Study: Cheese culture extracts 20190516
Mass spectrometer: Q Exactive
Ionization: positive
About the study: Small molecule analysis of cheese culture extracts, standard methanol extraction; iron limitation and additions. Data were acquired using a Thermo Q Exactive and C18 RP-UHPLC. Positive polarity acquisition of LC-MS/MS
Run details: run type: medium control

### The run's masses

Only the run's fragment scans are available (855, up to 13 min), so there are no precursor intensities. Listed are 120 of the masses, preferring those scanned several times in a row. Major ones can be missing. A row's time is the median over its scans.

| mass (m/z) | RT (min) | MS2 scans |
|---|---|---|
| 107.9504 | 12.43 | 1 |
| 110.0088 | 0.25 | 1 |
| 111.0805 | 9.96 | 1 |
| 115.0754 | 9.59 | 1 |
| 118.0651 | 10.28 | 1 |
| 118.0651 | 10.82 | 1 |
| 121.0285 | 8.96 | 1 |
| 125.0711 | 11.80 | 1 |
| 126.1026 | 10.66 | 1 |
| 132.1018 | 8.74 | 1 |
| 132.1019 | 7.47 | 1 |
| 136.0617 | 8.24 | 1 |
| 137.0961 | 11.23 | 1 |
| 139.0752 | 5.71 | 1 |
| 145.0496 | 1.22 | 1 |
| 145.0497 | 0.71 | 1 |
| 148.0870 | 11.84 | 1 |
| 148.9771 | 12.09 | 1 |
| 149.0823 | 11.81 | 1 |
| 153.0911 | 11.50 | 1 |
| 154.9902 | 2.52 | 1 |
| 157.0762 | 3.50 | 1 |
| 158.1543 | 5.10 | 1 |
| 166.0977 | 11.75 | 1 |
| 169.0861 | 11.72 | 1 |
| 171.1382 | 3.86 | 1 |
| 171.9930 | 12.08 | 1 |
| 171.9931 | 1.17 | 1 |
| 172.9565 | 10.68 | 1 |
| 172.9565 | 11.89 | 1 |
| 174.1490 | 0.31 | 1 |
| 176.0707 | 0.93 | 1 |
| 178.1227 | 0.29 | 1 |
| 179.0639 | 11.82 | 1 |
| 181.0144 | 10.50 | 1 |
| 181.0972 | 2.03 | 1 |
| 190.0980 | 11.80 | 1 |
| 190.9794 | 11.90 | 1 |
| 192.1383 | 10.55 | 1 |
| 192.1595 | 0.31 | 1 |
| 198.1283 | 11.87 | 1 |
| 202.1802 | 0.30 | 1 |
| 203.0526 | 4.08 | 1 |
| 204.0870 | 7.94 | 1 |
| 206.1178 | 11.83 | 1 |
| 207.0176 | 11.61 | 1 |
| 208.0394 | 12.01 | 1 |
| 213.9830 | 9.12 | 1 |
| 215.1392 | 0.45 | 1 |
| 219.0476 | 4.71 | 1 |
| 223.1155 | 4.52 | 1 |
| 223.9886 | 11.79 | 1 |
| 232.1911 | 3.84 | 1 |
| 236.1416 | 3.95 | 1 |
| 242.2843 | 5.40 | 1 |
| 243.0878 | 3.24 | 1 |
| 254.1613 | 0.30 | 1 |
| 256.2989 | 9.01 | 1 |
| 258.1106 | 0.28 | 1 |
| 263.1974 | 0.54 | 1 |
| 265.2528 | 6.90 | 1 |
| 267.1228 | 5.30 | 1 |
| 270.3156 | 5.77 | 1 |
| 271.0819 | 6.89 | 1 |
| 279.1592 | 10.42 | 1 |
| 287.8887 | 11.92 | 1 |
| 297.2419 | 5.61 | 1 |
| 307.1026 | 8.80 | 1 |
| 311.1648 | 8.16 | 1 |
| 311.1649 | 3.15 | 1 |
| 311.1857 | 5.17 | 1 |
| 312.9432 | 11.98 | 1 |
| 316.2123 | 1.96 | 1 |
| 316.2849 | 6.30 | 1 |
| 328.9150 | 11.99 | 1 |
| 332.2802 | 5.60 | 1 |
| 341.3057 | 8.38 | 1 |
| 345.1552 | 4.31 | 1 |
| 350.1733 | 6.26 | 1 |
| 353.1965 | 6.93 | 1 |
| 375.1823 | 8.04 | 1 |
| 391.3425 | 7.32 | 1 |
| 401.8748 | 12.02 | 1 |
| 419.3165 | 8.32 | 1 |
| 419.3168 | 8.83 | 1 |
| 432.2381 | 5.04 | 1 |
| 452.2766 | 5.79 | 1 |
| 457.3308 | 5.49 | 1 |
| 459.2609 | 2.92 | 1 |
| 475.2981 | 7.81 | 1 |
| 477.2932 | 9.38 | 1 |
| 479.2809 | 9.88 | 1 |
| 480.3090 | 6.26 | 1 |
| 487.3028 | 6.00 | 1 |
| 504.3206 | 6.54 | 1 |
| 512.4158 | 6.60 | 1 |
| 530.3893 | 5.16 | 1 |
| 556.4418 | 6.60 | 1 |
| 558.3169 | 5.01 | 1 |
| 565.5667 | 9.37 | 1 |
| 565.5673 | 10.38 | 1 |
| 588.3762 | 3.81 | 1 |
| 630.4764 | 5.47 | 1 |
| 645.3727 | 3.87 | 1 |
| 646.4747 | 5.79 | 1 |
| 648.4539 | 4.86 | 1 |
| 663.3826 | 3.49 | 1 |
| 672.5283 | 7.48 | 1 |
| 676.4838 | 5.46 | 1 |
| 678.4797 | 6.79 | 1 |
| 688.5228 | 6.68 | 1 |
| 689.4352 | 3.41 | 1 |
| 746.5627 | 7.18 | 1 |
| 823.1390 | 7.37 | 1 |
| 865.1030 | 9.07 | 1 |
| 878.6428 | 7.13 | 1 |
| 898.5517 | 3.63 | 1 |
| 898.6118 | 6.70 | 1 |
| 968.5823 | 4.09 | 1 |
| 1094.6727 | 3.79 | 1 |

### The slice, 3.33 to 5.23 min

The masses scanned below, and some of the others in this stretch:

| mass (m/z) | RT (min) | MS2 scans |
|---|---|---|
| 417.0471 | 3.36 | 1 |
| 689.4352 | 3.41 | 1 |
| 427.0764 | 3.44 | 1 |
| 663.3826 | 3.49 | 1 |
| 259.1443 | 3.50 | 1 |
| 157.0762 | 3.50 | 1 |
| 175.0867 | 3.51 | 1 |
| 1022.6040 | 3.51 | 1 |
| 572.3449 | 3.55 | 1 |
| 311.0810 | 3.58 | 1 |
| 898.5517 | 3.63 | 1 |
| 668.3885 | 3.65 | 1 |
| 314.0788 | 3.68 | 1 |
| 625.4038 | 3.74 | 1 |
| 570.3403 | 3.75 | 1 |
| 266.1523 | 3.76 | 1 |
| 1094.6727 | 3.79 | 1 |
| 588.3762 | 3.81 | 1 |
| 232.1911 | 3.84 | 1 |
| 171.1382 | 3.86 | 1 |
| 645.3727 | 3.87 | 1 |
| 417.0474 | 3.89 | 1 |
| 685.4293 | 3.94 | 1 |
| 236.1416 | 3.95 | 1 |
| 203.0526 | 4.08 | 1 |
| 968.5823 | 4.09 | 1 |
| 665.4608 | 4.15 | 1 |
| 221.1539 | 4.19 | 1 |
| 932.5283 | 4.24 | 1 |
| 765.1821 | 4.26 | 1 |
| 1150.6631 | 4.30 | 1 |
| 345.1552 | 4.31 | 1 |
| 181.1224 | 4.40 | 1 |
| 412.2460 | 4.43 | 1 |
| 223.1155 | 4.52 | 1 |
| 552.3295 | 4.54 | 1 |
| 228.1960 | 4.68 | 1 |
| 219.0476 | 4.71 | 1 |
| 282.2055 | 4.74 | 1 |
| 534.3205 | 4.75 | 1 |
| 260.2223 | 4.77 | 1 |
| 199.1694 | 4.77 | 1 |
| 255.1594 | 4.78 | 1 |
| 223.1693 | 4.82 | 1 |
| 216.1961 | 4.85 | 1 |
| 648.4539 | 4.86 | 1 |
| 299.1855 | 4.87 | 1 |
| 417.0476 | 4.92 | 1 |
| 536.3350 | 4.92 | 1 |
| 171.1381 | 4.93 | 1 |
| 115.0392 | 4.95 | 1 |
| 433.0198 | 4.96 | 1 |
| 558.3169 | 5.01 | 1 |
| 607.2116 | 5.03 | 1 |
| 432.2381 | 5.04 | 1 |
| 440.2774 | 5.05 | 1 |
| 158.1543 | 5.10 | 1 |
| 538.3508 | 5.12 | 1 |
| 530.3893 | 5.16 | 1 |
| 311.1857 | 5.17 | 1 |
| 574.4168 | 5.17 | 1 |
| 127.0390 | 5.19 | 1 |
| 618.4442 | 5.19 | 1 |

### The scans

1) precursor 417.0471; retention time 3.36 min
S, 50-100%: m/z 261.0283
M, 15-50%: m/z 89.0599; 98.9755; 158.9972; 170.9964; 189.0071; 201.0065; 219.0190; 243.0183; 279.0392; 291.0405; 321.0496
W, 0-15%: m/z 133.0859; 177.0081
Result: Low-mass fragments fit 133.0859 C6H13O3+, 89.0599 C4H9O2+.

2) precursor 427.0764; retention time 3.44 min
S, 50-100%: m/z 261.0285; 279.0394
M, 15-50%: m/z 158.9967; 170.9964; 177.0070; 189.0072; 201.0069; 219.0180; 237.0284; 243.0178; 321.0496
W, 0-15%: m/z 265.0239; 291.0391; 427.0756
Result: Precursor loses C6H10O5 to 265.0239.

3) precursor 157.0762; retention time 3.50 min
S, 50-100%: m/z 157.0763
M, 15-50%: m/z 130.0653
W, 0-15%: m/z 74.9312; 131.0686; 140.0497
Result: Ion C10H9N2+, likely [M+H]+ of C10H8N2; structure open. Estimated probability 0.90.
Peak assignments: 157.0763 = C10H9N2+ (precursor); 140.0497 = C10H6N+ (NH3 lost); 130.0653 = C9H8N+ (HCN lost)

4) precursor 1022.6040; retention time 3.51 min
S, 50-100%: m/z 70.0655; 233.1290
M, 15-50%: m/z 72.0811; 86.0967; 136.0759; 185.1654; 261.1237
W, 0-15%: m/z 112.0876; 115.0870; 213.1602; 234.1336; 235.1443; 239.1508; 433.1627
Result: Low-mass fragments fit 136.0759 C8H10NO+, 115.0870 C5H11N2O+, 86.0967 C5H12N+, 72.0811 C4H10N+, 70.0655 C4H8N+.

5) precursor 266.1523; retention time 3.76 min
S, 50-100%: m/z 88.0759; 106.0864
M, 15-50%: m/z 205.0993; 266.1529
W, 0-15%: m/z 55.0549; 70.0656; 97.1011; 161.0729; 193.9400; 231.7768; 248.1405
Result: Low-mass fragments fit 106.0864 C4H12NO2+, 97.1011 C7H13+, 88.0759 C4H10NO+, 70.0656 C4H8N+.

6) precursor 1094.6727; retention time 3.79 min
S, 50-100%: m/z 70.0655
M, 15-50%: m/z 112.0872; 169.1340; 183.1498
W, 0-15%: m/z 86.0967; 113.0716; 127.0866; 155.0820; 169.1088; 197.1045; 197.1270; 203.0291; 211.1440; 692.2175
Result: Low-mass fragments fit 169.1340 C9H17N2O+, 169.1088 C7H13N4O+, 155.0820 C7H11N2O2+, 127.0866 C6H11N2O+, 113.0716 C5H9N2O+, 112.0872 C5H10N3+, 86.0967 C5H12N+, 70.0655 C4H8N+.

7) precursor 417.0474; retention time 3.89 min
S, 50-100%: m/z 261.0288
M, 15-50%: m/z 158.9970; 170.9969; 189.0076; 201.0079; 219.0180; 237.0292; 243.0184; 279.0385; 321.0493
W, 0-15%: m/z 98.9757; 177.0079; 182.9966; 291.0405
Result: No confident match or formula.

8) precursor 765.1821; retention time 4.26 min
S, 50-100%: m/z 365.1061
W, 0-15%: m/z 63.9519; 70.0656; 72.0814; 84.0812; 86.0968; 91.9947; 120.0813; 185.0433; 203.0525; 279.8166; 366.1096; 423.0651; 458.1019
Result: Low-mass fragments fit 120.0813 C8H10N+, 86.0968 C5H12N+, 72.0814 C4H10N+, 70.0656 C4H8N+.

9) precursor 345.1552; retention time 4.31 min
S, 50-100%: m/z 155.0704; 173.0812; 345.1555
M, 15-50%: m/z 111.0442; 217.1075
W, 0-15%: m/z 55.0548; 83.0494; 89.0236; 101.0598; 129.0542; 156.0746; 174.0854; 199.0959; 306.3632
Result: Composition C16H25O8+; not identified further. Estimated probability 0.92.
Peak assignments: 345.1555 = C16H25O8+ (precursor); 217.1075 = C10H17O5+; 199.0959 = C10H15O4+; 173.0812 = C8H13O4+; 155.0704 = C8H11O3+; 129.0542 = C6H9O3+; 111.0442 = C6H7O2+; 101.0598 = C5H9O2+; 89.0236 = C3H5O3+; 83.0494 = C5H7O+; 55.0548 = C4H7+

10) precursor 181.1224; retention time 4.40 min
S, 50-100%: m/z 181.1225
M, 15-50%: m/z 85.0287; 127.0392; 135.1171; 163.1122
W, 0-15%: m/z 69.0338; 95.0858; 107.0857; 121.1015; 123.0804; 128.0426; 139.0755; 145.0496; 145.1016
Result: Ranked ion formulas (unconfirmed): C11H17O2+ 0.94. If C11H17O2+: peaks explained: 163.1122 C11H15O+, 145.1016 C11H13+, 139.0755 C8H11O2+, 135.1171 C10H15+, 123.0804 C8H11O+, 121.1015 C9H13+, 107.0857 C8H11+, 95.0858 C7H11+, 85.0287 C4H5O2+, 69.0338 C4H5O+. Precursor loses H2O to 163.1122, 2 H2O to 145.1016, CH2O2 to 135.1171, C2H4O2 to 121.1015.

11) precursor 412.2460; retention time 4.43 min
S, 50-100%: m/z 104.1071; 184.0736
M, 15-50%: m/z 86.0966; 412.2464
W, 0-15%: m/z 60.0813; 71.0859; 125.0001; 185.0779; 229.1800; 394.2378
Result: Fragments are those of a lysophosphatidylcholine. Mass fits LPC 10:0, C18H38NO7P, as [M+H]+.
Peak assignments: 412.2464 = C18H39NO7P+ (precursor); 229.1800 = C13H25O3+; 184.0736 = C5H15NO4P+; 125.0001 = C2H6O4P+; 104.1071 = C5H14NO+; 86.0966 = C5H12N+; 60.0813 = C3H10N+

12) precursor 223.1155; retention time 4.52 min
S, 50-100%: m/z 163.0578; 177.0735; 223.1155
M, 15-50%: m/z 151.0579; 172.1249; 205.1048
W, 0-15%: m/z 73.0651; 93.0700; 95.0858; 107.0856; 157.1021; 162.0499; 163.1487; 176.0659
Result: Ion C13H19OS+, likely [M+H]+ of C13H18OS; structure open. Estimated probability 0.91. Class: Thiophenols.
Peak assignments: 223.1155 = C13H19OS+ (precursor); 205.1048 = C13H17S+ (H2O lost); 177.0735 = C11H13S+ (C2H6O lost); 172.1249 = C13H16+•; 163.1487 = C12H19+ (COS lost); 163.0578 = C10H11S+ (C3H8O lost); 157.1021 = C12H13+; 151.0579 = C9H11S+ (C4H8O lost); 107.0856 = C8H11+; 95.0858 = C7H11+; 93.0700 = C7H9+; 73.0651 = C4H9O+

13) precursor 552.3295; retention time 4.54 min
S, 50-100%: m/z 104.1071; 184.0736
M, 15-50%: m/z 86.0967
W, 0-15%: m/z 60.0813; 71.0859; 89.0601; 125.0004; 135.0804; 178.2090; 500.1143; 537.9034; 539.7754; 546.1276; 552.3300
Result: Tentatively the lipid LPC 18:2;O2 (C26H50NO9P, [M+H]+). Estimated probability 0.91.
Peak assignments: 552.3300 = C26H51NO9P+ (precursor); 184.0736 = C5H15NO4P+; 125.0004 = C2H6O4P+; 104.1071 = C5H14NO+; 86.0967 = C5H12N+; 60.0813 = C3H10N+

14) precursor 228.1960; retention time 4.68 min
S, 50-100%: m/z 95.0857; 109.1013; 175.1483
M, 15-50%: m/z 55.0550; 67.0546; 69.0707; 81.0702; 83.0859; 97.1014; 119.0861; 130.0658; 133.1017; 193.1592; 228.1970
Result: Composition C13H26NO2+; not identified further. Estimated probability 1.00. Class: Fatty Acyls.
Peak assignments: 228.1970 = C13H26NO2+ (precursor); 193.1592 = C13H21O+ (H2O + NH3 lost); 175.1483 = C13H19+ (2 H2O + NH3 lost); 133.1017 = C10H13+; 119.0861 = C9H11+; 109.1013 = C8H13+; 97.1014 = C7H13+; 95.0857 = C7H11+; 83.0859 = C6H11+; 81.0702 = C6H9+; 69.0707 = C5H9+; 67.0546 = C5H7+; 55.0550 = C4H7+

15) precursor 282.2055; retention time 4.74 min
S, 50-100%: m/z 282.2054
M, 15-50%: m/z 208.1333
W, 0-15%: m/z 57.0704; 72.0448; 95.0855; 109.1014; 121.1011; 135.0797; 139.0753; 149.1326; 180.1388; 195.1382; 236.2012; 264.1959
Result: Ion C16H28NO3+, likely [M+H]+ of C16H27NO3; structure open. Estimated probability 0.90.
Peak assignments: 282.2054 = C16H28NO3+ (precursor); 264.1959 = C16H26NO2+ (H2O lost); 236.2012 = C15H26NO+ (CH2O2 lost); 208.1333 = C12H18NO2+ (C4H10O lost); 195.1382 = C12H19O2+ (C4H9NO lost); 180.1388 = C11H18NO+; 149.1326 = C11H17+; 139.0753 = C8H11O2+; 135.0797 = C9H11O+; 121.1011 = C9H13+; 109.1014 = C8H13+; 95.0855 = C7H11+; 72.0448 = C3H6NO+; 57.0704 = C4H9+

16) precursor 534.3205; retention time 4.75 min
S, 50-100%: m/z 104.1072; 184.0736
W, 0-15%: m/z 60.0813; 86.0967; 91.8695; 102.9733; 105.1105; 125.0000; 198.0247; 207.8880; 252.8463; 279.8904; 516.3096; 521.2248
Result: Likely the lipid PC 18:2 (C26H48NO8P, [M+H]+). Estimated probability 0.87.
Peak assignments: 516.3096 = C26H47NO7P+ (H2O lost); 184.0736 = C5H15NO4P+; 125.0000 = C2H6O4P+; 104.1072 = C5H14NO+; 86.0967 = C5H12N+; 60.0813 = C3H10N+

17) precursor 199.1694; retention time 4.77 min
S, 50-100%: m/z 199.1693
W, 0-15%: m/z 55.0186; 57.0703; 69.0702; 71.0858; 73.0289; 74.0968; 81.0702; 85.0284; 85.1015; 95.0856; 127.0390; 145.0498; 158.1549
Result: Low-mass fragments fit 95.0856 C7H11+, 85.1015 C6H13+, 85.0284 C4H5O2+, 81.0702 C6H9+, 73.0289 C3H5O2+, 71.0858 C5H11+, 69.0702 C5H9+, 57.0703 C4H9+.

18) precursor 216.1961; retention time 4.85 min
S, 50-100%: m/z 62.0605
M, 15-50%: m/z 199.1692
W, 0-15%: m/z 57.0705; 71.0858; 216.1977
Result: Tentatively NAE 10:0, CCCCCCCCCC(=O)NCCO (C12H25NO2, [M+H]+). Estimated probability 0.65. Class: Organonitrogen compounds.
Peak assignments: 216.1977 = C12H26NO2+ (precursor); 199.1692 = C12H23O2+ (NH3 lost); 71.0858 = C5H11+; 62.0605 = C2H8NO+; 57.0705 = C4H9+
Ranked candidates for C12H25NO2 [M+H]+: NAE 10:0, CCCCCCCCCC(=O)NCCO 65%; 1-(2-hydroxyethylamino)dec-1-en-2-ol, CCCCCCCCC(O)=CNCCO 3%; not listed 32%

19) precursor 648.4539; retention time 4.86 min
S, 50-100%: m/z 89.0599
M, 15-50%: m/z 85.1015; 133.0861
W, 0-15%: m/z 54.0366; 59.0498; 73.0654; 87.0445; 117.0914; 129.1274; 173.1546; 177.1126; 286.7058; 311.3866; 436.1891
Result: Tentatively CCCCCCOCCOCCOCCOCCOCCOCCOCCOCCOCCOCCOCCOCCO (C30H62O13, [M+NH4]+). Estimated probability 0.53. Class: Organooxygen compounds.
Peak assignments: 177.1126 = C8H17O4+; 173.1546 = C10H21O2+; 133.0861 = C6H13O3+; 129.1274 = C8H17O+; 117.0914 = C6H13O2+; 89.0599 = C4H9O2+; 87.0445 = C4H7O2+; 85.1015 = C6H13+; 73.0654 = C4H9O+
Ranked candidates for C30H62O13 [M+NH4]+: CCCCCCOCCOCCOCCOCCOCCOCCOCCOCCOCCOCCOCCOCCO 53%; CCC(C)CCOCCOCCOCCOCCOCCOCCOCCOCCOCCOCCOCCOCCO (in silico) 3%; not listed 44%

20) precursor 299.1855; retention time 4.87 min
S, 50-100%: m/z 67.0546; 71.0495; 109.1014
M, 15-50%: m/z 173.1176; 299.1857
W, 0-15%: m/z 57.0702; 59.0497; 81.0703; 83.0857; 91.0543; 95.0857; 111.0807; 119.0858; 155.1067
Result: Tentative composition C16H27O5+. Another ion of the same compound would help confirm this. Estimated probability 0.65.
Peak assignments: 299.1857 = C16H27O5+ (precursor); 173.1176 = C9H17O3+; 155.1067 = C9H15O2+; 119.0858 = C9H11+; 111.0807 = C7H11O+; 109.1014 = C8H13+; 95.0857 = C7H11+; 91.0543 = C7H7+; 83.0857 = C6H11+; 81.0703 = C6H9+; 71.0495 = C4H7O+; 67.0546 = C5H7+; 59.0497 = C3H7O+; 57.0702 = C4H9+

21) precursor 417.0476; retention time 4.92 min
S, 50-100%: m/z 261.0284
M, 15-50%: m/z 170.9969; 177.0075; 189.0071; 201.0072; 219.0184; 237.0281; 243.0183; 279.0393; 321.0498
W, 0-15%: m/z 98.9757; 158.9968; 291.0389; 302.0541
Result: No confident match or formula.

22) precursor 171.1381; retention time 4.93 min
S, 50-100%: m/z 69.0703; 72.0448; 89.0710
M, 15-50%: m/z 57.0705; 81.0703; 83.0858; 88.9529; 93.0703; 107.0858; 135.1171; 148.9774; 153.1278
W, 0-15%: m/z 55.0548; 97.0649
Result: Ion C10H19O2+, likely [M+H]+ of C10H18O2; structure open. Estimated probability 0.94.
Peak assignments: 153.1278 = C10H17O+ (H2O lost); 135.1171 = C10H15+ (2 H2O lost); 107.0858 = C8H11+; 97.0649 = C6H9O+ (C4H10O lost); 93.0703 = C7H9+; 83.0858 = C6H11+ (C4H8O2 lost); 81.0703 = C6H9+ (C4H10O2 lost); 69.0703 = C5H9+; 57.0705 = C4H9+; 55.0548 = C4H7+
Ranked candidates for C10H18O2 [M+H]+: 3-hexenyl butyrate, CCC=CCCOC(=O)CCC 23%; delta-Decalactone, CCCCCC1CCCC(=O)O1 10%; Citronellic acid, CC(C)=CCCC(C)CC(=O)O 6%; 3Z-Hexenyl isobutyrate, CCC=CCCOC(=O)C(C)C 4%; not listed 57%

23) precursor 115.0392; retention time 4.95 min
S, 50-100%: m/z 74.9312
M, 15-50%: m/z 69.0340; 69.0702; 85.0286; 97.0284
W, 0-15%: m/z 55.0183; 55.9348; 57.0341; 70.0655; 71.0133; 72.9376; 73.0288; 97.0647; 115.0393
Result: Precursor loses H2O to 97.0284, CH2O to 85.0286, CH2O2 to 69.0340. Low-mass fragments fit 97.0284 C5H5O2+, 85.0286 C4H5O2+, 73.0288 C3H5O2+, 71.0133 C3H3O2+, 69.0340 C4H5O+, 57.0341 C3H5O+, 55.0183 C3H3O+.

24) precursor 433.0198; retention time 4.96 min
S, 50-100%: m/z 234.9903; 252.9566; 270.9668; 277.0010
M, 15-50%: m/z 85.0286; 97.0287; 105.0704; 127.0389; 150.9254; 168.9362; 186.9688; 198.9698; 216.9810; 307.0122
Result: Ranked ion formulas (unconfirmed): C14H18KO11S+ 0.14. Precursor loses C6H10O5 to 270.9668, C6H12O6 to 252.9566. Low-mass fragments fit 127.0389 C6H7O3+, 105.0704 C8H9+, 97.0287 C5H5O2+, 85.0286 C4H5O2+.

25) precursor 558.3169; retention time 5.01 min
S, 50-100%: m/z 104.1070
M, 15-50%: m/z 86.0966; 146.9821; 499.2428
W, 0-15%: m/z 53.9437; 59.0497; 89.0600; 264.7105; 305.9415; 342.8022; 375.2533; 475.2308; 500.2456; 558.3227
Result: Ion C26H50NNaO8P+, likely [M+Na]+ of C26H50NO8P; structure open. Estimated probability 0.97. Class: Glycerophospholipids.
Peak assignments: 558.3227 = C26H50NNaO8P+ (precursor); 499.2428 = C23H41NaO8P+ (C3H9N lost); 375.2533 = C23H35O4+; 146.9821 = C2H5NaO4P+; 104.1070 = C5H14NO+; 89.0600 = C4H9O2+; 86.0966 = C5H12N+; 59.0497 = C3H7O+

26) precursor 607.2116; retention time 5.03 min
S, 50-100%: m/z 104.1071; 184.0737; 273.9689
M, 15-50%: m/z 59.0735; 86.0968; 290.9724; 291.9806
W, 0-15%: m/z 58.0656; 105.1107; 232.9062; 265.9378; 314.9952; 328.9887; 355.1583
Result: Low-mass fragments fit 104.1071 C5H14NO+, 86.0968 C5H12N+, 58.0656 C3H8N+.

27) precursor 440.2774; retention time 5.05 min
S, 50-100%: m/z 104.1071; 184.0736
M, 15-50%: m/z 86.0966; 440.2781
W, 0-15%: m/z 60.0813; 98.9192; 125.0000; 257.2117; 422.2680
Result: lysophosphatidylcholine; LPC 12:0; C20H42NO7P; [M+H]+.
Peak assignments: 440.2781 = C20H43NO7P+ (precursor); 422.2680 = C20H41NO6P+ (H2O lost); 257.2117 = C15H29O3+; 184.0736 = C5H15NO4P+; 125.0000 = C2H6O4P+; 104.1071 = C5H14NO+; 86.0966 = C5H12N+; 60.0813 = C3H10N+

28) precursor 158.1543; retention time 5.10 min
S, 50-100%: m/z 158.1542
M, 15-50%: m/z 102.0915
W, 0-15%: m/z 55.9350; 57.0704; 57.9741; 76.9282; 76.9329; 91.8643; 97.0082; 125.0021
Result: Ion C9H20NO+, likely [M+H]+ of C9H19NO; structure open. A better scan would help confirm this. Estimated probability 0.84.
Peak assignments: 158.1542 = C9H20NO+ (precursor); 102.0915 = C5H12NO+ (C4H8 lost); 57.0704 = C4H9+
Ranked candidates for C9H19NO [M+H]+: N,N-dibutylformamide, CCCCN(C=O)CCCC 33%; N-tert-butyl-2,2-dimethylpropanamide, CC(C)(C)NC(=O)C(C)(C)C 3%; not listed 64%

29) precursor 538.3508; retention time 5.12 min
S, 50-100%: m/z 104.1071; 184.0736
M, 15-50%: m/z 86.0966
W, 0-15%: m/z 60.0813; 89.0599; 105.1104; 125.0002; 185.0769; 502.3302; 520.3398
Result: Lipid LPC 18:1;O (C26H52NO8P, [M+H]+); chains and positions are not fixed. Estimated probability 0.91.
Peak assignments: 520.3398 = C26H51NO7P+ (H2O lost); 184.0736 = C5H15NO4P+; 125.0002 = C2H6O4P+; 104.1071 = C5H14NO+; 86.0966 = C5H12N+; 60.0813 = C3H10N+

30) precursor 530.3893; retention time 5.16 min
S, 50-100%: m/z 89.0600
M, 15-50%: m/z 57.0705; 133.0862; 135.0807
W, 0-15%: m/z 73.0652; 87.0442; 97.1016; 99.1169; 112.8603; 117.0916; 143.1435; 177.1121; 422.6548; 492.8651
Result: Tentatively CCCCCCCOCCOCCOCCOCCOCCOCCOCCOCCOCCO (C25H52O10, [M+NH4]+). Estimated probability 0.62. Class: Organooxygen compounds.
Peak assignments: 177.1121 = C8H17O4+; 143.1435 = C9H19O+; 135.0807 = C9H11O+; 133.0862 = C6H13O3+; 117.0916 = C6H13O2+; 99.1169 = C7H15+; 97.1016 = C7H13+; 89.0600 = C4H9O2+; 87.0442 = C4H7O2+; 73.0652 = C4H9O+; 57.0705 = C4H9+
Ranked candidates for C25H52O10 [M+NH4]+: CCCCCCCOCCOCCOCCOCCOCCOCCOCCOCCOCCO 62%; not listed 38%

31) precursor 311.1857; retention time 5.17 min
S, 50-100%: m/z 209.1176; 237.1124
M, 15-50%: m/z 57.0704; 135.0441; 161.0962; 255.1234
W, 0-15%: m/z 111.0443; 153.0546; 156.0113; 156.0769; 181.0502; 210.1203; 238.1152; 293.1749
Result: Tentative composition C17H27O5+. Estimated probability 0.83.
Peak assignments: 293.1749 = C17H25O4+ (H2O lost); 255.1234 = C13H19O5+ (C4H8 lost); 237.1124 = C13H17O4+ (C4H10O lost); 209.1176 = C12H17O3+; 181.0502 = C9H9O4+; 161.0962 = C11H13O+; 153.0546 = C8H9O3+; 135.0441 = C8H7O2+; 111.0443 = C6H7O2+; 57.0704 = C4H9+

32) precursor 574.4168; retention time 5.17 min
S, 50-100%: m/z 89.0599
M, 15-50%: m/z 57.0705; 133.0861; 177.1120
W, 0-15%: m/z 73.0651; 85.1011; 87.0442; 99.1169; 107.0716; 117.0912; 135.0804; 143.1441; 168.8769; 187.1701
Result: Tentatively CCCCCCCOCCOCCOCCOCCOCCOCCOCCOCCOCCOCCO (C27H56O11, [M+NH4]+). Estimated probability 0.63. Class: Organooxygen compounds.
Peak assignments: 187.1701 = C11H23O2+; 177.1120 = C8H17O4+; 135.0804 = C9H11O+; 133.0861 = C6H13O3+; 117.0912 = C6H13O2+; 99.1169 = C7H15+; 89.0599 = C4H9O2+; 87.0442 = C4H7O2+; 73.0651 = C4H9O+; 57.0705 = C4H9+
Ranked candidates for C27H56O11 [M+NH4]+: CCCCCCCOCCOCCOCCOCCOCCOCCOCCOCCOCCOCCO 63%; not listed 37%

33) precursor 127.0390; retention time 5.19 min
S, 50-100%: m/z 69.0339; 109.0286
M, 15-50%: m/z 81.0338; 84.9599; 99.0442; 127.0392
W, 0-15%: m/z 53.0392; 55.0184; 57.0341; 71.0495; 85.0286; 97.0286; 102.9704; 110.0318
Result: Composition C6H7O3+; not identified further. May be an in-source fragment. Estimated probability 1.00.
Peak assignments: 127.0392 = C6H7O3+ (precursor); 109.0286 = C6H5O2+ (H2O lost); 99.0442 = C5H7O2+ (CO lost); 97.0286 = C5H5O2+ (CH2O lost); 81.0338 = C5H5O+ (CH2O2 lost); 71.0495 = C4H7O+ (C2O2 lost); 69.0339 = C4H5O+ (C2H2O2 lost); 55.0184 = C3H3O+ (C3H4O2 lost); 53.0392 = C4H5+ (C2H2O3 lost)

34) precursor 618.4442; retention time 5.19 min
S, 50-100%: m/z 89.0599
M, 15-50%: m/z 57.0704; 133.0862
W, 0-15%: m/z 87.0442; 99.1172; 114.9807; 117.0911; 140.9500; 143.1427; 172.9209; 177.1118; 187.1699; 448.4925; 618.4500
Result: Tentatively CCCCCCCOCCOCCOCCOCCOCCOCCOCCOCCOCCOCCOCCO (C29H60O12, [M+NH4]+). Estimated probability 0.63. Class: Organooxygen compounds.
Peak assignments: 618.4500 = C29H64NO12+ (precursor); 187.1699 = C11H23O2+; 177.1118 = C8H17O4+; 143.1427 = C9H19O+; 133.0862 = C6H13O3+; 117.0911 = C6H13O2+; 99.1172 = C7H15+; 89.0599 = C4H9O2+; 87.0442 = C4H7O2+; 57.0704 = C4H9+
Ranked candidates for C29H60O12 [M+NH4]+: CCCCCCCOCCOCCOCCOCCOCCOCCOCCOCCOCCOCCOCCO 63%; not listed 37%

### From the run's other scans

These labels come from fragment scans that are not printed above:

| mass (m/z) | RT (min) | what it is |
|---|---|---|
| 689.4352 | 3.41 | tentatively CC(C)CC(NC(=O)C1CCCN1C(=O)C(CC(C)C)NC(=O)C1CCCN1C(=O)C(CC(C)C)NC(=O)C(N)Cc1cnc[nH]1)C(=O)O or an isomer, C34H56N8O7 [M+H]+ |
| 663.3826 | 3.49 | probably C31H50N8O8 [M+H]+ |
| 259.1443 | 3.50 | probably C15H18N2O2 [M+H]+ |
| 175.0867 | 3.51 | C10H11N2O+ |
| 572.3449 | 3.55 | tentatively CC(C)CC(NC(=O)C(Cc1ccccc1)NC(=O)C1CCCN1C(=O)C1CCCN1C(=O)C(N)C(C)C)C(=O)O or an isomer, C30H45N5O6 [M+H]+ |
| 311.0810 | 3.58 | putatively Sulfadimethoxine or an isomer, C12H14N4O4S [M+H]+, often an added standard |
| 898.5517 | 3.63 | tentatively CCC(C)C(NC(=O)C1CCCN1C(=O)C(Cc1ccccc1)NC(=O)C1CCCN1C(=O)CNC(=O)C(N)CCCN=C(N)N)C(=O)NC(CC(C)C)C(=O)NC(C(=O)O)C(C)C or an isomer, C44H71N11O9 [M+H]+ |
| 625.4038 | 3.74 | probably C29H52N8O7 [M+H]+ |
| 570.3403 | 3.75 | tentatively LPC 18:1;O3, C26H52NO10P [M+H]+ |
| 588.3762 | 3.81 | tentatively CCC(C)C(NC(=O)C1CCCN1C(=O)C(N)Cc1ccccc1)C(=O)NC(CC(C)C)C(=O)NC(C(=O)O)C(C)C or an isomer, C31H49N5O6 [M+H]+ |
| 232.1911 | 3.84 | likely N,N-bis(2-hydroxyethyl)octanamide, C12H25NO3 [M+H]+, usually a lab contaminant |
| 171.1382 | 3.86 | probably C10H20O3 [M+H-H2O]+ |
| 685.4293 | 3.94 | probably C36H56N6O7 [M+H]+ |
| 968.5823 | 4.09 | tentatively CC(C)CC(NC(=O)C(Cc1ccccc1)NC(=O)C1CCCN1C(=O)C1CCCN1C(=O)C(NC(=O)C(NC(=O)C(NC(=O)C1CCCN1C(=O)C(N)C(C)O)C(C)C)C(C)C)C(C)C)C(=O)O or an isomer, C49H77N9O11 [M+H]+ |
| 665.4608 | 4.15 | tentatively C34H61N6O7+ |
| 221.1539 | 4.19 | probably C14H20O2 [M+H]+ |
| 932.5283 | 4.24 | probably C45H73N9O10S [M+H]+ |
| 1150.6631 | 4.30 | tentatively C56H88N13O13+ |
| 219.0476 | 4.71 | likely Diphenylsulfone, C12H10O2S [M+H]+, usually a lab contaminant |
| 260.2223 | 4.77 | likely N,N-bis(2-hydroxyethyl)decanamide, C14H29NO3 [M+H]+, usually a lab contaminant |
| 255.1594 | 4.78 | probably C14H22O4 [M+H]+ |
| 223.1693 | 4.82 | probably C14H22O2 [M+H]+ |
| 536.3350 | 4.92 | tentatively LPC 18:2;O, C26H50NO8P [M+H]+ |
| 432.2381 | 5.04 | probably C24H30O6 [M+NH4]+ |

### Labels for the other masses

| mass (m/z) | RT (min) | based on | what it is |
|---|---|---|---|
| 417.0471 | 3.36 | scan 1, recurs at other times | unassigned (perhaps background, or a peak's tail) |
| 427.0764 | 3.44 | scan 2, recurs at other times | unassigned (perhaps background, or a peak's tail) |
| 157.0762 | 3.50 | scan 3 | probably C10H8N2 [M+H]+ |
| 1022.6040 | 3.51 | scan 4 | unassigned |
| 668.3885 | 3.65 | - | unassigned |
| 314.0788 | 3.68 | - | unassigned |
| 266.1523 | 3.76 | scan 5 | unassigned |
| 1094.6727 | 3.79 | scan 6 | unassigned |
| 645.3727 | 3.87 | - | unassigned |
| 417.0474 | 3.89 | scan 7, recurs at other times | unassigned (perhaps background, or a peak's tail) |
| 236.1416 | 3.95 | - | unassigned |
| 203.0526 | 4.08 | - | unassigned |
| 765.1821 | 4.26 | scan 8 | unassigned |
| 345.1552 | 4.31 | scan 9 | C16H25O8+ |
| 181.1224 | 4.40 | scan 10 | unassigned |
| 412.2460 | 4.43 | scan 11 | LPC 10:0, C18H38NO7P [M+H]+ |
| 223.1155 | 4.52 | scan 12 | probably C13H18OS [M+H]+ |
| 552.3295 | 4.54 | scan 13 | tentatively LPC 18:2;O2, C26H50NO9P [M+H]+ |
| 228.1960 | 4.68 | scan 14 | C13H26NO2+ |
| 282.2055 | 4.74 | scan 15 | probably C16H27NO3 [M+H]+ |
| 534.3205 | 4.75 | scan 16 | likely PC 18:2, C26H48NO8P [M+H]+ |
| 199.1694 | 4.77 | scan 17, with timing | probably [M+H-NH3]+ of the molecule that gives 216.1961 (tentatively NAE 10:0) |
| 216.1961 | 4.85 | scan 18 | tentatively NAE 10:0, C12H25NO2 [M+H]+ |
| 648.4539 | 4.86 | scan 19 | tentatively CCCCCCOCCOCCOCCOCCOCCOCCOCCOCCOCCOCCOCCOCCO, C30H62O13 [M+NH4]+, usually a lab contaminant |
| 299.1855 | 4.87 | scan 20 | tentatively C16H27O5+ |
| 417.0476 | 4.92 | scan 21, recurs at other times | unassigned (perhaps background, or a peak's tail) |
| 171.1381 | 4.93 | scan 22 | probably C10H18O2 [M+H]+ |
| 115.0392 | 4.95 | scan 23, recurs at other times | unassigned (perhaps background, or a peak's tail) |
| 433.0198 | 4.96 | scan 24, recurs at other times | unassigned (perhaps background, or a peak's tail) |
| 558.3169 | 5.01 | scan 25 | probably C26H50NO8P [M+Na]+ |
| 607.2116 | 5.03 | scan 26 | unassigned |
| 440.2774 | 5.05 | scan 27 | LPC 12:0, C20H42NO7P [M+H]+ |
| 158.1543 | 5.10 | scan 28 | probably C9H19NO [M+H]+ |
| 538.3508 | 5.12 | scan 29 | LPC 18:1;O, C26H52NO8P [M+H]+ |
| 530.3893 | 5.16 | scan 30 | tentatively CCCCCCCOCCOCCOCCOCCOCCOCCOCCOCCOCCO, C25H52O10 [M+NH4]+, usually a lab contaminant |
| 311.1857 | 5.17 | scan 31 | tentatively C17H27O5+ |
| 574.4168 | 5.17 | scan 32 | tentatively CCCCCCCOCCOCCOCCOCCOCCOCCOCCOCCOCCOCCO, C27H56O11 [M+NH4]+, usually a lab contaminant |
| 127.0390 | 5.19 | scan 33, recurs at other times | C6H7O3+ (perhaps background, or a peak's tail) |
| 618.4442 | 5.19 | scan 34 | tentatively CCCCCCCOCCOCCOCCOCCOCCOCCOCCOCCOCCOCCOCCO, C29H60O12 [M+NH4]+, usually a lab contaminant |

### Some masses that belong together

- At 4.85 min, 2 masses probably come from one molecule, tentatively NAE 10:0 (C12H25NO2): 216.1961 [M+H]+ and 199.1694 [M+H-NH3]+.